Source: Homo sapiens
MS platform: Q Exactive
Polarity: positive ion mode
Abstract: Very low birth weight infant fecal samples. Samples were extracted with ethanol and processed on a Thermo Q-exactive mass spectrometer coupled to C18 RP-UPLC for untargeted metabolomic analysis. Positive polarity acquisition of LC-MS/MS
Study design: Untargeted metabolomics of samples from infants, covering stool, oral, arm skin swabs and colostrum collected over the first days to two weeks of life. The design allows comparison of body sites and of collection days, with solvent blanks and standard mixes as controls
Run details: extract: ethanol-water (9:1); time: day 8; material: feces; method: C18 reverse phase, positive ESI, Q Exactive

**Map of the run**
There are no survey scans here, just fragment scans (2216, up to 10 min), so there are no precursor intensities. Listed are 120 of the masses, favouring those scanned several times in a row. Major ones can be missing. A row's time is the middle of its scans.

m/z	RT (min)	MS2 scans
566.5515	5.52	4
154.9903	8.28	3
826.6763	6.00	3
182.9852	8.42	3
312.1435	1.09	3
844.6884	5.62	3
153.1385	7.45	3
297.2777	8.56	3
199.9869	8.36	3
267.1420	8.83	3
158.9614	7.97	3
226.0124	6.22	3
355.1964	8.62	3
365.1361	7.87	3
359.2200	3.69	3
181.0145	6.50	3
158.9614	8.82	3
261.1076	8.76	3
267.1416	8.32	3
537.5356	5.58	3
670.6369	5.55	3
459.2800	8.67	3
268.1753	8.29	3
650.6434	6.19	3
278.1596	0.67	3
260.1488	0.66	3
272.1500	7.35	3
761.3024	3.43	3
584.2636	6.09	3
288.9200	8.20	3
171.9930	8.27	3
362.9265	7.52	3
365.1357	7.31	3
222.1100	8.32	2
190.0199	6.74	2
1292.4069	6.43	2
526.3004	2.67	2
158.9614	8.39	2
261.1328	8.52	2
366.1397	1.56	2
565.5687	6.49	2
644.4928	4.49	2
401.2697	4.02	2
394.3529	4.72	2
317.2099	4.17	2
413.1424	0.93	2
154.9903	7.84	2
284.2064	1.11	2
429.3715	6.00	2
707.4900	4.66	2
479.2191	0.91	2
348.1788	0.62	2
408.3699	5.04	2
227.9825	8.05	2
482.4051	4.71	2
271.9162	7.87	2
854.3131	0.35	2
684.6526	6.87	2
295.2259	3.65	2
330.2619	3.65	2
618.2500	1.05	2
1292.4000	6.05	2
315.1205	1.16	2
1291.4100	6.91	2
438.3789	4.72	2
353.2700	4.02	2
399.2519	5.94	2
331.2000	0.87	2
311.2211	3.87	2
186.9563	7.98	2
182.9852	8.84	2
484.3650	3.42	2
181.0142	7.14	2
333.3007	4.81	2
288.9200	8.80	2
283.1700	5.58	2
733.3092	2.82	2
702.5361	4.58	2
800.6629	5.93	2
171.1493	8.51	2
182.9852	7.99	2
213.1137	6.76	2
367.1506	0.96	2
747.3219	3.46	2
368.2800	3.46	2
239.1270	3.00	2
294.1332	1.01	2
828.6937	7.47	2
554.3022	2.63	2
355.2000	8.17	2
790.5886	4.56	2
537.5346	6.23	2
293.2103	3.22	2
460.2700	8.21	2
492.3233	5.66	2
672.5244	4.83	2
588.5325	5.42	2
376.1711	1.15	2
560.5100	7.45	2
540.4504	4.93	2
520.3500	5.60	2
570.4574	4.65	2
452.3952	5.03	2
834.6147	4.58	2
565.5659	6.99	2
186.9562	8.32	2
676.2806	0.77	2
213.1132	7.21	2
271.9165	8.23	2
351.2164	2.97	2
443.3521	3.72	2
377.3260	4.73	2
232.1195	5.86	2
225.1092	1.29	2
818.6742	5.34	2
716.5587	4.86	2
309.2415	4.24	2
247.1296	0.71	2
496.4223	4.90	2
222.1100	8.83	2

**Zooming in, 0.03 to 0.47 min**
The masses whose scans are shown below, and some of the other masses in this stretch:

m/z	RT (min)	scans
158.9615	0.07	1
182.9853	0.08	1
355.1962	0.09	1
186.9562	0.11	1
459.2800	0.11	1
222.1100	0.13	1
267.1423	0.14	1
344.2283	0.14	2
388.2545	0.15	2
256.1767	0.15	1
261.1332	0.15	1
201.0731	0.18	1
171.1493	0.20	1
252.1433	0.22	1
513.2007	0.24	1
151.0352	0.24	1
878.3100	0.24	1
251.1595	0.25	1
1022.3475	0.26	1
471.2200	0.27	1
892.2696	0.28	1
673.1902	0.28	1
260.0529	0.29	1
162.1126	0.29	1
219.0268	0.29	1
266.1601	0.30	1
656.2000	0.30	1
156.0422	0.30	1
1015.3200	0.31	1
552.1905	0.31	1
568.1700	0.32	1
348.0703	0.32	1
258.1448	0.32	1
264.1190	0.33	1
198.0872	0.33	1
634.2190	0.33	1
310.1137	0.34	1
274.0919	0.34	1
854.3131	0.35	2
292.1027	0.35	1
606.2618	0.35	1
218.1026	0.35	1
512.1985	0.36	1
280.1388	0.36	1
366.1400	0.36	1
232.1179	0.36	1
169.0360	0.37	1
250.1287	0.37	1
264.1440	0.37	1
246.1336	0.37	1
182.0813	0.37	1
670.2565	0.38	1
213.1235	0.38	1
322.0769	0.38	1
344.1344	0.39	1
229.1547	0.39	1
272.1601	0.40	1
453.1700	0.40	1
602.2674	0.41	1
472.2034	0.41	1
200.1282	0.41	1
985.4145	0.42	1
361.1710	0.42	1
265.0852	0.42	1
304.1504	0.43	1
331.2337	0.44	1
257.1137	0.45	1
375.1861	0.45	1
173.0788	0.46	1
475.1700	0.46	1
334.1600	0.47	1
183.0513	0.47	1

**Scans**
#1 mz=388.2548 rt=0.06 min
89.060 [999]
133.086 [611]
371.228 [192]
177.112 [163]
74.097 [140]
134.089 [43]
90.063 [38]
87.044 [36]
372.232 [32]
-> [M+NH4]+ of C16H34O9, probably Octaethylene glycol, OCCOCCOCCOCCOCCOCCOCCOCCO. Confidence 0.89. Class: Organooxygen compounds.
Peak formulas, by exact mass:
371.228 C16H35O9+ (loss of NH3)
177.112 C8H17O4+ (*CCOCCOCCOCCO)
133.086 C6H13O3+ (*CCOCCOCCO)
89.060 C4H9O2+ (*CCOCCO)
Possible structures for C16H34O9 [M+NH4]+ (probability):
Octaethylene glycol, OCCOCCOCCOCCOCCOCCOCCOCCO (89%)
not listed (11%)

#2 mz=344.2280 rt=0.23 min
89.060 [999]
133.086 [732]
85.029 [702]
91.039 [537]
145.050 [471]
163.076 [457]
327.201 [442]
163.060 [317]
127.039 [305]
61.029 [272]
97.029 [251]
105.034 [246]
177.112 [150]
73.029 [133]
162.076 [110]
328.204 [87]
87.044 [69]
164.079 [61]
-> [M+NH4]+ of C14H30O8; best candidate, uncertain: heptaethylene glycol, OCCOCCOCCOCCOCCOCCOCCO. A better scan would help confirm this. Confidence 0.53.
Peak formulas, by exact mass:
327.201 C14H31O8+ (loss of NH3)
177.112 C8H17O4+
163.076 C10H11O2+
163.060 C6H11O5+
162.076 C6H12NO4+
145.050 C6H9O4+
133.086 C6H13O3+
127.039 C6H7O3+
105.034 C7H5O+
97.029 C5H5O2+
91.039 C3H7O3+
89.060 C4H9O2+
87.044 C4H7O2+
85.029 C4H5O2+
73.029 C3H5O2+
61.029 C2H5O2+
Possible structures for C14H30O8 [M+NH4]+ (probability):
heptaethylene glycol, OCCOCCOCCOCCOCCOCCOCCO (53%)
not listed (47%)

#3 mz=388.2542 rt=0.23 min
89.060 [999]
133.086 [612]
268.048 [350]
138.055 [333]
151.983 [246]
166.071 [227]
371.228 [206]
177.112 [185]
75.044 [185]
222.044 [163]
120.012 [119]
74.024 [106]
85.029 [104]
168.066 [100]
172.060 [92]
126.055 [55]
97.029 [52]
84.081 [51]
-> Tentative composition C16H38NO9+. Confidence 0.74.
Peak formulas, by exact mass:
371.228 C16H35O9+ (loss of NH3)
177.112 C8H17O4+
172.060 C7H10NO4+
168.066 C8H10NO3+
166.071 C5H12NO5+
133.086 C6H13O3+
97.029 C5H5O2+
89.060 C4H9O2+
85.029 C4H5O2+
75.044 C3H7O2+

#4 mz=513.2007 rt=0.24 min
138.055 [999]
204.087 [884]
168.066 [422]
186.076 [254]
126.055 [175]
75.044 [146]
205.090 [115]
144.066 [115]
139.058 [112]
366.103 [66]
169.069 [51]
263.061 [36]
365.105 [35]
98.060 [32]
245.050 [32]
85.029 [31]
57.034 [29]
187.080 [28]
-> Tentative composition C20H34NO14+. What was isolated is the M+1 isotope of that ion. Confidence 0.65.

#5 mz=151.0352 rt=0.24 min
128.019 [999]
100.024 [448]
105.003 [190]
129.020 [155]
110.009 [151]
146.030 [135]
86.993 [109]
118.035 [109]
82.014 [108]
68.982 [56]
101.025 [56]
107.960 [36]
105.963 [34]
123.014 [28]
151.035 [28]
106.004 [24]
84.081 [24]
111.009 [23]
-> Probably not a sample metabolite as such: magnesium adduct ion, MgC5H7N2O2+. Confidence 0.79.

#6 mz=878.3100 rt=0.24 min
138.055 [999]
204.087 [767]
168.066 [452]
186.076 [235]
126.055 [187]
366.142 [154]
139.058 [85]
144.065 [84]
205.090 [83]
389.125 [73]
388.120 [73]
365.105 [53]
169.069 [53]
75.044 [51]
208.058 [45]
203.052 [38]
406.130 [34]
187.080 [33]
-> Small ions: 144.065 C6H10NO3+, 75.044 C3H7O2+.

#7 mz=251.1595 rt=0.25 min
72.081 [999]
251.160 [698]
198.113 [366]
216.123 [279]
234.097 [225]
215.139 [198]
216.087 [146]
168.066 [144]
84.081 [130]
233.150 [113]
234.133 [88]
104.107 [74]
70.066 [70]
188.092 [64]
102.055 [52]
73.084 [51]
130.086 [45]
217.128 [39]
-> Likely formula C10H22N2O5 ([M+H]+, ion C10H23N2O5+). Confidence 0.97.
Peak formulas, by exact mass:
251.160 C10H23N2O5+ precursor
234.133 C10H20NO5+ (loss of NH3)
233.150 C10H21N2O4+ (loss of H2O)
216.123 C10H18NO4+ (loss of H2O + NH3)
215.139 C10H19N2O3+ (loss of 2 H2O)
198.113 C10H16NO3+ (loss of 2 H2O + NH3)
188.092 C8H14NO4+
130.086 C6H12NO2+
104.107 C5H14NO+
102.055 C4H8NO2+
84.081 C5H10N+
72.081 C4H10N+
70.066 C4H8N+

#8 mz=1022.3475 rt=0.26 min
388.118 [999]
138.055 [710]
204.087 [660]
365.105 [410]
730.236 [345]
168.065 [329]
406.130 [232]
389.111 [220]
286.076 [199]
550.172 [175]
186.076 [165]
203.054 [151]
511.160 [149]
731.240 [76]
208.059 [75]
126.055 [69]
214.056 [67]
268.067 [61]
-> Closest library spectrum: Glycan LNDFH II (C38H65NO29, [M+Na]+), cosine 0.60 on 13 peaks; too weak to name it.

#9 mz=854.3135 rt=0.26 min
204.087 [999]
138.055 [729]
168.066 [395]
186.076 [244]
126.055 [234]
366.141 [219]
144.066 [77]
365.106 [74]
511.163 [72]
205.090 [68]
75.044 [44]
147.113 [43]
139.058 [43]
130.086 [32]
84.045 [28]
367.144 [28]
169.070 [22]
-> Likely formula C32H55NO25 ([M+H]+, ion C32H56NO25+). Confidence 0.99. Class: Organooxygen compounds.
Peak formulas, by exact mass:
511.163 C20H31O15+
366.141 C14H24NO10+
204.087 C8H14NO5+
186.076 C8H12NO4+
168.066 C8H10NO3+
144.066 C6H10NO3+
138.055 C7H8NO2+
126.055 C6H8NO2+
75.044 C3H7O2+
Possible structures for C32H55NO25 [M+H]+ (probability):
CC(=O)NC1C(OC2C(O)C(CO)OC(OC3C(CO)OC(O)C(O)C3O)C2O)OC(CO)C(OC2OC(C)C(O)C(O)C2O)C1OC1OC(CO)C(O)C(O)C1O (5%)
Glycan LNFP III, CC(=O)NC1C(OC2C(O)C(CO)OC(OC3C(CO)OC(O)C(O)C3O)C2O)OC(CO)C(OC2OC(CO)C(O)C(O)C2O)C1OC1OC(C)C(O)C(O)C1O (5%)
CC(=O)NC1C(OC2C(CO)OC(OC3C(CO)OC(O)C(O)C3O)C(O)C2O)OC(CO)C(OC2OC(CO)C(O)C(O)C2O)C1OC1OC(C)C(O)C(O)C1O (4%)
Lacto-N-fucopentaose-2, CC(=O)NC1C(OC2C(O)C(CO)OC(OC(C(O)CO)C(O)C(O)C=O)C2O)OC(CO)C(OC2OC(C)C(O)C(O)C2O)C1OC1OC(CO)C(O)C(O)C1O (4%)
not listed (82%)

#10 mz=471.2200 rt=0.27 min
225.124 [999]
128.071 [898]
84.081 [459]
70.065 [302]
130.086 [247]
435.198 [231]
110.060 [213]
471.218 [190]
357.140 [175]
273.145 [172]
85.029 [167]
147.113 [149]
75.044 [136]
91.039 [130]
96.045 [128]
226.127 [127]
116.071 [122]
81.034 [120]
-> Tentative composition C18H35N2O12+. A better scan would help confirm this. Confidence 0.89.
Peak formulas, by exact mass:
471.218 C18H35N2O12+ precursor
435.198 C18H31N2O10+ (loss of 2 H2O)
357.140 C13H25O11+
273.145 C12H21N2O5+
225.124 C11H17N2O3+
147.113 C6H15N2O2+
130.086 C6H12NO2+
128.071 C6H10NO2+
116.071 C5H10NO2+
110.060 C6H8NO+
96.045 C5H6NO+
91.039 C3H7O3+
85.029 C4H5O2+
84.081 C5H10N+
81.034 C5H5O+
75.044 C3H7O2+
70.065 C4H8N+

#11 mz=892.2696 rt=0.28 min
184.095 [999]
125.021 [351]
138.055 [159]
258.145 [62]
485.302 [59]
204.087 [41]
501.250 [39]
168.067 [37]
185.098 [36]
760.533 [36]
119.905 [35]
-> Elutes with scan 9, and together they fit one molecule, C32H55NO25, as [M+H]+ there and [M+K]+ here. The ion is then C32H55KNO25+.

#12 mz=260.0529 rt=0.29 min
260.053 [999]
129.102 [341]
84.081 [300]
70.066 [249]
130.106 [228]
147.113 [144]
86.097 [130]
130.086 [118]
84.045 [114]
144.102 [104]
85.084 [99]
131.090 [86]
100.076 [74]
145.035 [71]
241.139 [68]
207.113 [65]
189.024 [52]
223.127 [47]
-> Tentative composition C6H15NO8P+. A better scan would help confirm this.

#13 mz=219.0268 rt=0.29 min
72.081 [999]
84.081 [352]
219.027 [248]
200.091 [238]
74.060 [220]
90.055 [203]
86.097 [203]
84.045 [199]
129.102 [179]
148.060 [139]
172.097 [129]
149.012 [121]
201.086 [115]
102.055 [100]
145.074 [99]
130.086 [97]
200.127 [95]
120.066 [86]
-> Small ions: 102.055 C4H8NO2+, 90.055 C3H8NO2+, 84.045 C4H6NO+, 74.060 C3H8NO+. Possible markers: 84.045 (glutamate or glutamine fragment).

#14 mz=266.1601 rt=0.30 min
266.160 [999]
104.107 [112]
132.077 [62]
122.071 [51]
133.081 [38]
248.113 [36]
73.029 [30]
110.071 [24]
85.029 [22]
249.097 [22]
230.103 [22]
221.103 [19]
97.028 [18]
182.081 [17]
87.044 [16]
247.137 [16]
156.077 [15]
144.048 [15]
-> Tentative composition C11H24NO6+. A better scan would help confirm this.

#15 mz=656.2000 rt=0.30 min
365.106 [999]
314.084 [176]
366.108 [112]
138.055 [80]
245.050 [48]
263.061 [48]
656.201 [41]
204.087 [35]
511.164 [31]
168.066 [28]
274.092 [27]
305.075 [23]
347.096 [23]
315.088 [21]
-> [M+Na]+ of C23H39NO19: Glycan 3'-Sialyllactose, CC(=O)NC1C(O)CC(OC2C(O)C(CO)OC(OC3C(CO)OC(O)C(O)C3O)C2O)(C(=O)O)OC1C(O)C(O)CO, or an isomer much like it. Confidence 0.98. Class: Organooxygen compounds.
Peak formulas, by exact mass:
656.201 C23H39NNaO19+ precursor
314.084 C11H17NNaO8+
263.061 C6H15O11+
245.050 C6H13O10+
138.055 C7H8NO2+
Possible structures for C23H39NO19 [M+Na]+ (probability):
Glycan 3'-Sialyllactose, CC(=O)NC1C(O)CC(OC2C(O)C(CO)OC(OC3C(CO)OC(O)C(O)C3O)C2O)(C(=O)O)OC1C(O)C(O)CO (5%)
CC(=O)NC1C(O)CC(OCC2OC(OC(C(O)CO)C(O)C(O)C=O)C(O)C(O)C2O)(C(=O)O)OC1C(O)C(O)CO (5%)
CC(=O)NC1C(O)CC(OC2C(CO)OC(OC3C(CO)OC(O)C(O)C3O)C(O)C2O)(C(=O)O)OC1C(O)C(O)CO (4%)
CC(=O)NC1C(O)CC(OC2C(O)C(CO)OC(OCC3OC(O)C(O)C(O)C3O)C2O)(C(=O)O)OC1C(O)C(O)CO (3%)
not listed (83%)

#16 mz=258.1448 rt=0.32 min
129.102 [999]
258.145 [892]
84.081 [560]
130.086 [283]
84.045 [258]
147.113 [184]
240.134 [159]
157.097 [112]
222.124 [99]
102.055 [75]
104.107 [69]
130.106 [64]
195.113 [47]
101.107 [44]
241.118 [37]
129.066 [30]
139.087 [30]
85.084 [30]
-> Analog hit: a known compound | NC(CCCCNC(=O)CCC(N)C(=O)O)C(=O)O | [M+H]+ | delta -18.0106 | -H2O. That gives C11H20N3O4+. Most simply water lost: an anhydro form, or an in-source dehydration ion of the same compound, position undetermined. The scaffold is a hypothesis.
Peak formulas, by exact mass:
258.145 C11H20N3O4+ precursor
241.118 C11H17N2O4+ (loss of NH3)
240.134 C11H18N3O3+ (loss of H2O)
195.113 C10H15N2O2+ (loss of CH5NO2)
147.113 C6H15N2O2+
130.086 C6H12NO2+
129.102 C6H13N2O+
102.055 C4H8NO2+
101.107 C5H13N2+
84.081 C5H10N+
84.045 C4H6NO+

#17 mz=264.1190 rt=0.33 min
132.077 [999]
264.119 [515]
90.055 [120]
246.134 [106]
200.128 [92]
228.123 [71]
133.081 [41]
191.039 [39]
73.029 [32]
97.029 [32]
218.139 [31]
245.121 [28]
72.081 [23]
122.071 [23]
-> Tentative composition C9H18N3O6+. Confidence 0.51.
Peak formulas, by exact mass:
264.119 C9H18N3O6+ precursor
132.077 C4H10N3O2+
90.055 C3H8NO2+

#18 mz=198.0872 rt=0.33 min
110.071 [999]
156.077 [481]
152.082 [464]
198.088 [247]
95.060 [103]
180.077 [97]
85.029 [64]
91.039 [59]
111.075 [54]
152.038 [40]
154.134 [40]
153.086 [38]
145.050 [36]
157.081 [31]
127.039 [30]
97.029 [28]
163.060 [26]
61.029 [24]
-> [M+H]+ of N-Acetylhistidine (C8H11N3O3); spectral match. CC(O)=NC(Cc1cnc[nH]1)C(=O)O.
Peak formulas, by exact mass:
198.088 C8H12N3O3+ precursor
180.077 C8H10N3O2+ (loss of H2O)
156.077 C6H10N3O2+ (loss of C2H2O)
152.082 C7H10N3O+ (loss of CH2O2)
110.071 C5H8N3+ histidine immonium
95.060 C5H7N2+

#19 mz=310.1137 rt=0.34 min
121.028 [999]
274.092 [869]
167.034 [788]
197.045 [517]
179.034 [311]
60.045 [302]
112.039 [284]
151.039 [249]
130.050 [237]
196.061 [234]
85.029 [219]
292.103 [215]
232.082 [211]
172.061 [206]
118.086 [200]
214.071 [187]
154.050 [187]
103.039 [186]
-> [M+H]+ of N-acetylneuraminate (C11H19NO9); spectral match. C1(O)(C(=O)O)CC(O)C(NC(C)=O)C(C(O)C(O)CO)O1 Alternative with the same formula: Aceneuramic acid (CC(=O)NC(C(O)CC(=O)C(=O)O)C(O)C(O)C(O)CO).
Peak formulas, by exact mass:
292.103 C11H18NO8+ (loss of H2O)
274.092 C11H16NO7+ (loss of 2 H2O)
232.082 C9H14NO6+ (loss of C2H6O3)
214.071 C9H12NO5+
197.045 C9H9O5+
196.061 C9H10NO4+
179.034 C9H7O4+
172.061 C7H10NO4+
167.034 C8H7O4+
154.050 C7H8NO3+
151.039 C8H7O3+
130.050 C5H8NO3+
121.028 C7H5O2+
112.039 C5H6NO2+
103.039 C4H7O3+
85.029 C4H5O2+
60.045 C2H6NO+

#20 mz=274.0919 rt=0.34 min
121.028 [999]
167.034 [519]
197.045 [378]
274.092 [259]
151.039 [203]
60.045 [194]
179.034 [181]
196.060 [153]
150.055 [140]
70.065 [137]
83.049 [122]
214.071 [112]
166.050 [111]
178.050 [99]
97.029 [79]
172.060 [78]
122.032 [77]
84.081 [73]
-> Elutes with scan 19, and the two masses fit one molecule, C11H19NO9, as [M+H]+ there and [M+H-2H2O]+ here. The ion is then C11H16NO7+.
Peak formulas, by exact mass:
274.092 C11H16NO7+ precursor
214.071 C9H12NO5+ (loss of C2H4O2)
197.045 C9H9O5+ (loss of C2H7NO2)
196.060 C9H10NO4+ (loss of C2H6O3)
179.034 C9H7O4+
178.050 C9H8NO3+
172.060 C7H10NO4+
167.034 C8H7O4+
166.050 C8H8NO3+
151.039 C8H7O3+
150.055 C8H8NO2+
121.028 C7H5O2+
97.029 C5H5O2+
84.081 C5H10N+
83.049 C5H7O+
70.065 C4H8N+
60.045 C2H6NO+

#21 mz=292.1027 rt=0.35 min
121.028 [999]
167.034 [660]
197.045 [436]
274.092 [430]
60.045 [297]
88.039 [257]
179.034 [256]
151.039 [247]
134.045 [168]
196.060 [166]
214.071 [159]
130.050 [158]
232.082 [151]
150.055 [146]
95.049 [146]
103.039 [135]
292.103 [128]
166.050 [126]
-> Appears at about the same time as scan 19, and together they fit one molecule, C11H19NO9, as [M+H]+ there and [M+H-H2O]+ here. The ion is then C11H18NO8+.
Peak formulas, by exact mass:
292.103 C11H18NO8+ precursor
274.092 C11H16NO7+ (loss of H2O)
232.082 C9H14NO6+ (loss of C2H4O2)
214.071 C9H12NO5+ (loss of C2H6O3)
197.045 C9H9O5+
196.060 C9H10NO4+
179.034 C9H7O4+
167.034 C8H7O4+
166.050 C8H8NO3+
151.039 C8H7O3+
150.055 C8H8NO2+
134.045 C4H8NO4+
130.050 C5H8NO3+
121.028 C7H5O2+
103.039 C4H7O3+
95.049 C6H7O+
88.039 C3H6NO2+
60.045 C2H6NO+

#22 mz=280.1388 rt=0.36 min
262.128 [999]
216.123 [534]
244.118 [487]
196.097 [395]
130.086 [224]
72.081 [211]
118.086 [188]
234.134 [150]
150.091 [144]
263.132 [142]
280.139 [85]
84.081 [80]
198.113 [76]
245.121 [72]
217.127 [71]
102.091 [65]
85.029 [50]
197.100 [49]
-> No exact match. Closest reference: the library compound, CC(C)(C)C(N)C(=O)OCC(=O)C(O)C(O)C(O)CO ([M+H]+ 294.1547), shifted by -14.0157 (-CH2). Likely C11H21NO7, observed as [M+H]+. Treat the relationship as a lead only.
Peak formulas, by exact mass:
280.139 C11H22NO7+ precursor
262.128 C11H20NO6+ (loss of H2O)
244.118 C11H18NO5+ (loss of 2 H2O)
234.134 C10H20NO5+ (loss of CH2O2)
216.123 C10H18NO4+ (loss of CH2O2 + H2O)
198.113 C10H16NO3+
196.097 C10H14NO3+
150.091 C9H12NO+
130.086 C6H12NO2+
118.086 C5H12NO2+
102.091 C5H12NO+
85.029 C4H5O2+
84.081 C5H10N+
72.081 C4H10N+

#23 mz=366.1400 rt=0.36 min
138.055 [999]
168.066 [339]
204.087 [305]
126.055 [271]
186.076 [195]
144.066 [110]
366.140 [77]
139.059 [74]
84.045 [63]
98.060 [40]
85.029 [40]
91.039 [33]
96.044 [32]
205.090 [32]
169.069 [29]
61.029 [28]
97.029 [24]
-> Composition C14H24NO10+; not identified further. Confidence 1.00. Class: Organooxygen compounds.
Peak formulas, by exact mass:
366.140 C14H24NO10+ precursor
204.087 C8H14NO5+
186.076 C8H12NO4+
168.066 C8H10NO3+
144.066 C6H10NO3+
138.055 C7H8NO2+
126.055 C6H8NO2+
98.060 C5H8NO+
85.029 C4H5O2+
84.045 C4H6NO+

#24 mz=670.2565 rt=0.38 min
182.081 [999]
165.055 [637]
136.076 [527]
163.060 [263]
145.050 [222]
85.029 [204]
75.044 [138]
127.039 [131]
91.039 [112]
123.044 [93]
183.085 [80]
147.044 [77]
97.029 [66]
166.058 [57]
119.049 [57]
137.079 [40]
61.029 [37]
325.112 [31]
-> Composition C27H44NO18+; not identified further. Confidence 0.92.
Peak formulas, by exact mass:
182.081 C9H12NO3+
165.055 C9H9O3+
163.060 C6H11O5+
147.044 C9H7O2+
145.050 C6H9O4+
136.076 C8H10NO+
127.039 C6H7O3+
123.044 C7H7O2+
119.049 C8H7O+
97.029 C5H5O2+
91.039 C3H7O3+
85.029 C4H5O2+
75.044 C3H7O2+

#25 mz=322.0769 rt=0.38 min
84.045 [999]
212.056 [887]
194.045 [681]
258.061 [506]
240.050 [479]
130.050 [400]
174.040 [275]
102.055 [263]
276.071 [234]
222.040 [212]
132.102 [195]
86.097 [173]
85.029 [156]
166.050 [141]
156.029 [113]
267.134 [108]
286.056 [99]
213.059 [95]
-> Composition C11H16NO10+; not identified further. Confidence 1.00. Class: Carboxylic acids and derivatives.
Peak formulas, by exact mass:
286.056 C11H12NO8+ (loss of 2 H2O)
276.071 C10H14NO8+ (loss of CH2O2)
258.061 C10H12NO7+ (loss of CH2O2 + H2O)
240.050 C10H10NO6+
222.040 C10H8NO5+
212.056 C9H10NO5+
194.045 C9H8NO4+
174.040 C6H8NO5+
166.050 C8H8NO3+
156.029 C6H6NO4+
130.050 C5H8NO3+
102.055 C4H8NO2+
86.097 C5H12N+
85.029 C4H5O2+
84.045 C4H6NO+

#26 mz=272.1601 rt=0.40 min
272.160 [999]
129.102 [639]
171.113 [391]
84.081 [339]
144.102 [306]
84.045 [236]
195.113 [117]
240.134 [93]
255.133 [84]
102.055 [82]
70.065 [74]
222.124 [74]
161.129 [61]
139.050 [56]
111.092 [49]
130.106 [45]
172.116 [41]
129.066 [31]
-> Formula C12H21N3O4 ([M+H]+), rings plus double bonds: 4. No structure assigned.
Peak formulas, by exact mass:
272.160 C12H22N3O4+ precursor
255.133 C12H19N2O4+ (loss of NH3)
240.134 C11H18N3O3+ (loss of CH4O)
222.124 C11H16N3O2+
195.113 C10H15N2O2+ (loss of C2H7NO2)
171.113 C8H15N2O2+
161.129 C7H17N2O2+
144.102 C7H14NO2+
139.050 C6H7N2O2+
129.102 C6H13N2O+
129.066 C5H9N2O2+
111.092 C6H11N2+
102.055 C4H8NO2+
84.081 C5H10N+
84.045 C4H6NO+
70.065 C4H8N+

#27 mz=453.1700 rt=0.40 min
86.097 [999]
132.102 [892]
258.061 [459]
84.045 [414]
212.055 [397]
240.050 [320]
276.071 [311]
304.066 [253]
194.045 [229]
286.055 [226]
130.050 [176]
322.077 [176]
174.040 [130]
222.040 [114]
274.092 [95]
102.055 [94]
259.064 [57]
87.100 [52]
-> Tentative composition C17H29N2O12+. Confidence 0.70.
Peak formulas, by exact mass:
322.077 C11H16NO10+
304.066 C11H14NO9+
276.071 C10H14NO8+
274.092 C11H16NO7+
258.061 C10H12NO7+
240.050 C10H10NO6+
222.040 C10H8NO5+
212.055 C9H10NO5+
194.045 C9H8NO4+
174.040 C6H8NO5+
132.102 C6H14NO2+
130.050 C5H8NO3+
102.055 C4H8NO2+
86.097 C5H12N+
84.045 C4H6NO+

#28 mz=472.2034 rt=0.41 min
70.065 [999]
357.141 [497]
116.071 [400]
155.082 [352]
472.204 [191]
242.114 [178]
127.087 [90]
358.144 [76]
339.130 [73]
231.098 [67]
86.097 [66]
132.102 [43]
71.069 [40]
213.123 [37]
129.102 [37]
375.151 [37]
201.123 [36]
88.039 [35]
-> Small ions: 116.071 C5H10NO2+, 86.097 C5H12N+, 70.065 C4H8N+. Possible markers: 70.065 (proline immonium).

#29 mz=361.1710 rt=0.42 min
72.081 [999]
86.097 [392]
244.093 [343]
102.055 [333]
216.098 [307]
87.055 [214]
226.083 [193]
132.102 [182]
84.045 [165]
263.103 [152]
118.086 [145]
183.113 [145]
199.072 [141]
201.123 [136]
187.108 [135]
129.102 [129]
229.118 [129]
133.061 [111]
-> [M+H]+ of C14H24N4O7; a weak lead is Asp-Gln-Val, CC(C)C(NC(=O)C(CCC(N)=O)NC(=O)C(N)CC(=O)O)C(=O)O or something close to it. Confidence 0.50.
Peak formulas, by exact mass:
263.103 C13H15N2O4+
244.093 C9H14N3O5+
229.118 C10H17N2O4+
226.083 C9H12N3O4+
216.098 C8H14N3O4+
201.123 C9H17N2O3+
199.072 C8H11N2O4+
187.108 C8H15N2O3+
183.113 C9H15N2O2+
133.061 C4H9N2O3+
132.102 C6H14NO2+
129.102 C6H13N2O+
118.086 C5H12NO2+
102.055 C4H8NO2+
87.055 C3H7N2O+
86.097 C5H12N+
84.045 C4H6NO+
72.081 C4H10N+

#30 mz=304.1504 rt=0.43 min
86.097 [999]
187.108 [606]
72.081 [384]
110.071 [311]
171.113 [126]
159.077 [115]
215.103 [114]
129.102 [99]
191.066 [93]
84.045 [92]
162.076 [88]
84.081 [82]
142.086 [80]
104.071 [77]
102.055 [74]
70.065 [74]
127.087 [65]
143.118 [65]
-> Likely formula C12H21N3O6 ([M+H]+, ion C12H22N3O6+). Confidence 0.93.
Peak formulas, by exact mass:
215.103 C9H15N2O4+ (loss of C3H7NO2)
191.066 C6H11N2O5+
187.108 C8H15N2O3+
171.113 C8H15N2O2+
162.076 C6H12NO4+
159.077 C6H11N2O3+
143.118 C7H15N2O+
142.086 C7H12NO2+
129.102 C6H13N2O+
127.087 C6H11N2O+
110.071 C5H8N3+
104.071 C4H10NO2+
102.055 C4H8NO2+
86.097 C5H12N+
84.081 C5H10N+
84.045 C4H6NO+
72.081 C4H10N+
70.065 C4H8N+

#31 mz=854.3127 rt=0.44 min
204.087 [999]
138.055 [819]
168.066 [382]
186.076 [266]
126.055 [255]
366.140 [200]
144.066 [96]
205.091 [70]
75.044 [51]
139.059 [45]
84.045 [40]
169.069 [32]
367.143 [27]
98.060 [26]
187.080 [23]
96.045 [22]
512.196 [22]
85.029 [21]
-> Likely formula C32H55NO25 ([M+H]+, ion C32H56NO25+). Confidence 0.99. Class: Organooxygen compounds.
Peak formulas, by exact mass:
366.140 C14H24NO10+
204.087 C8H14NO5+
186.076 C8H12NO4+
168.066 C8H10NO3+
144.066 C6H10NO3+
138.055 C7H8NO2+
126.055 C6H8NO2+
84.045 C4H6NO+
75.044 C3H7O2+
Possible structures for C32H55NO25 [M+H]+ (probability):
CC(=O)NC1C(OC2C(O)C(CO)OC(OC3C(CO)OC(O)C(O)C3O)C2O)OC(CO)C(OC2OC(C)C(O)C(O)C2O)C1OC1OC(CO)C(O)C(O)C1O (5%)
Glycan LNFP III, CC(=O)NC1C(OC2C(O)C(CO)OC(OC3C(CO)OC(O)C(O)C3O)C2O)OC(CO)C(OC2OC(CO)C(O)C(O)C2O)C1OC1OC(C)C(O)C(O)C1O (5%)
CC(=O)NC1C(OC2C(CO)OC(OC3C(CO)OC(O)C(O)C3O)C(O)C2O)OC(CO)C(OC2OC(CO)C(O)C(O)C2O)C1OC1OC(C)C(O)C(O)C1O (4%)
Lacto-N-fucopentaose-2, CC(=O)NC1C(OC2C(O)C(CO)OC(OC(C(O)CO)C(O)C(O)C=O)C2O)OC(CO)C(OC2OC(C)C(O)C(O)C2O)C1OC1OC(CO)C(O)C(O)C1O (4%)
not listed (82%)

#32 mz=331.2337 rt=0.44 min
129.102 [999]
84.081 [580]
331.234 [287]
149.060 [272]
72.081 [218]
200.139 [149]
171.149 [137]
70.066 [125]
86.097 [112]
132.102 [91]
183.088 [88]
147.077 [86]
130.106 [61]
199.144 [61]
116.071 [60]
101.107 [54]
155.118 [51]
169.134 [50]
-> [M+H]+ of C15H30N4O4; a weak lead is Lys-Ala-Leu, CC(C)CC(NC(=O)C(C)NC(=O)C(N)CCCCN)C(=O)O or something close to it. Confidence 0.52.
Peak formulas, by exact mass:
331.234 C15H31N4O4+ precursor
200.139 C9H18N3O2+
199.144 C10H19N2O2+
171.149 C9H19N2O+
169.134 C9H17N2O+
155.118 C8H15N2O+
149.060 C9H9O2+
147.077 C5H11N2O3+
132.102 C6H14NO2+
129.102 C6H13N2O+
116.071 C5H10NO2+
101.107 C5H13N2+
86.097 C5H12N+
84.081 C5H10N+
72.081 C4H10N+
70.066 C4H8N+

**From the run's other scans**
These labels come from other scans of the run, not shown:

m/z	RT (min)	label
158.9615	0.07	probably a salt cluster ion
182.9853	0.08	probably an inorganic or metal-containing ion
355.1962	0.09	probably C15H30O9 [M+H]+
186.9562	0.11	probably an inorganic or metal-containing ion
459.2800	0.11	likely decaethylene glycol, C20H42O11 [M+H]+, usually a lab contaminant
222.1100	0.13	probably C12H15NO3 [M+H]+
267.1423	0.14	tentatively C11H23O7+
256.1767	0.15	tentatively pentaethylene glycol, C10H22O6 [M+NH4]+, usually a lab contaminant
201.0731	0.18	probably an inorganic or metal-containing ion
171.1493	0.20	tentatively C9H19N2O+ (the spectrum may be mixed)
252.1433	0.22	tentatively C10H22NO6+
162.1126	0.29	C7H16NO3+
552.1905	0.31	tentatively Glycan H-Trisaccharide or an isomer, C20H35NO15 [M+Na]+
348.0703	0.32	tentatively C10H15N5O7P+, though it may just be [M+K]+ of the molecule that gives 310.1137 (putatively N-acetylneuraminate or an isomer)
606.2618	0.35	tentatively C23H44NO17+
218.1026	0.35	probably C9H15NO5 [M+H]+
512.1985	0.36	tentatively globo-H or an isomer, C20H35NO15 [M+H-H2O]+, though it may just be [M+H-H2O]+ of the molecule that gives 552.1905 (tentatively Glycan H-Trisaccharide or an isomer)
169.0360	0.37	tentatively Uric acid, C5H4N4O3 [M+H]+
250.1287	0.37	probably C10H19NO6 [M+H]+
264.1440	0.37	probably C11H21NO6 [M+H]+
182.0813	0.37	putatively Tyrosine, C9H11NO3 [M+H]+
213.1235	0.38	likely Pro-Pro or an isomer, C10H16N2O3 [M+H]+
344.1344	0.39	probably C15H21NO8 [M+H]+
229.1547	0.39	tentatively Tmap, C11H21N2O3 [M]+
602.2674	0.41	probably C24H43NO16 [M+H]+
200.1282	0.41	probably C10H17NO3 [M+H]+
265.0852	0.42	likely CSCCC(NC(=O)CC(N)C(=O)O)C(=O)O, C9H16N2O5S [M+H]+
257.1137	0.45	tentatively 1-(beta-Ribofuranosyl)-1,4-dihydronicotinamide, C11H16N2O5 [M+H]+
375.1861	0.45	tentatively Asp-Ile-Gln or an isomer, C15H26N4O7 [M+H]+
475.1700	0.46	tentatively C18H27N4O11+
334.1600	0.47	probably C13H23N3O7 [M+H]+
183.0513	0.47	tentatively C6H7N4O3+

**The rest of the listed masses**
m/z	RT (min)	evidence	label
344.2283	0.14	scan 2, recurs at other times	tentatively heptaethylene glycol, C14H30O8 [M+NH4]+, usually a lab contaminant (perhaps background, or a peak's tail)
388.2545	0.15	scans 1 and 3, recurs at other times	likely Octaethylene glycol, C16H34O9 [M+NH4]+, usually a lab contaminant (perhaps background, or a peak's tail)
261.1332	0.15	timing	probably [M+Na]+ of the molecule that gives 256.1767 (tentatively pentaethylene glycol), usually a lab contaminant
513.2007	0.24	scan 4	perhaps an isotope peak of C20H34NO14+
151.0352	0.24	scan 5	probably a magnesium adduct ion
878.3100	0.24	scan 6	no label
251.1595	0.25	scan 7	probably C10H22N2O5 [M+H]+
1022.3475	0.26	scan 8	no label
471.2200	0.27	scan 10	tentatively C18H35N2O12+
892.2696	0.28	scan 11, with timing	probably [M+K]+ of the molecule that gives 854.3131 (C32H55NO25)
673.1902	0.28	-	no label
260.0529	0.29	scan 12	tentatively C6H15NO8P+
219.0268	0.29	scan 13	no label
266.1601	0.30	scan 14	tentatively C11H24NO6+
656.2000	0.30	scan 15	Glycan 3'-Sialyllactose or an isomer, C23H39NO19 [M+Na]+
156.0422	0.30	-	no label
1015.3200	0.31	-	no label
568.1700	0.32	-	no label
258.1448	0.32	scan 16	C11H20N3O4+
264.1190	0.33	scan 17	tentatively C9H18N3O6+
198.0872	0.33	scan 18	putatively N-Acetylhistidine, C8H11N3O3 [M+H]+
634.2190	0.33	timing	probably [M+H]+ of the molecule that gives 656.2000 (Glycan 3'-Sialyllactose or an isomer)
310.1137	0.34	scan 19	putatively N-acetylneuraminate or an isomer, C11H19NO9 [M+H]+
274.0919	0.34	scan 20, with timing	probably [M+H-2H2O]+ of the molecule that gives 310.1137 (putatively N-acetylneuraminate or an isomer)
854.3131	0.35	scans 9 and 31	probably C32H55NO25 [M+H]+
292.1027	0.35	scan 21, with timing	probably [M+H-H2O]+ of the molecule that gives 310.1137 (putatively N-acetylneuraminate or an isomer)
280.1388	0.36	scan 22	probably C11H21NO7 [M+H]+
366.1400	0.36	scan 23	C14H24NO10+
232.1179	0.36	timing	probably [M+H-H2O]+ of the molecule that gives 250.1287 (C10H19NO6)
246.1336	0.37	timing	probably [M+H-H2O]+ of the molecule that gives 264.1440 (C11H21NO6)
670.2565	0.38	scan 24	C27H44NO18+
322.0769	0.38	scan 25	C11H16NO10+
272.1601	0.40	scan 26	probably C12H21N3O4 [M+H]+
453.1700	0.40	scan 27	tentatively C17H29N2O12+
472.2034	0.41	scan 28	no label
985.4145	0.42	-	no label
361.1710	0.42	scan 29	tentatively Asp-Gln-Val or an isomer, C14H24N4O7 [M+H]+
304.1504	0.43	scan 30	probably C12H21N3O6 [M+H]+
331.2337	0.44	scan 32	tentatively Lys-Ala-Leu or an isomer, C15H30N4O4 [M+H]+
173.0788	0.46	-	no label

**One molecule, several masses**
- At 0.15 min, 2 masses probably come from one molecule, tentatively pentaethylene glycol (C10H22O6), usually a lab contaminant: 256.1767 [M+NH4]+ and 261.1332 [M+Na]+.
- At 0.30 min, 2 masses probably come from one molecule, Glycan 3'-Sialyllactose or an isomer (C23H39NO19): 656.2000 [M+Na]+ and 634.2190 [M+H]+.
- At 0.34 min, 3 masses probably come from one molecule, putatively N-acetylneuraminate or an isomer (C11H19NO9): 310.1137 [M+H]+, 292.1027 [M+H-H2O]+ and 274.0919 [M+H-2H2O]+.
- At 0.35 min, 2 masses probably come from one molecule, C32H55NO25: 854.3131 [M+H]+ and 892.2696 [M+K]+.
- At 0.37 min, 2 masses probably come from one molecule, C10H19NO6: 250.1287 [M+H]+ and 232.1179 [M+H-H2O]+.
- At 0.37 min, 2 masses probably come from one molecule, C11H21NO6: 264.1440 [M+H]+ and 246.1336 [M+H-H2O]+.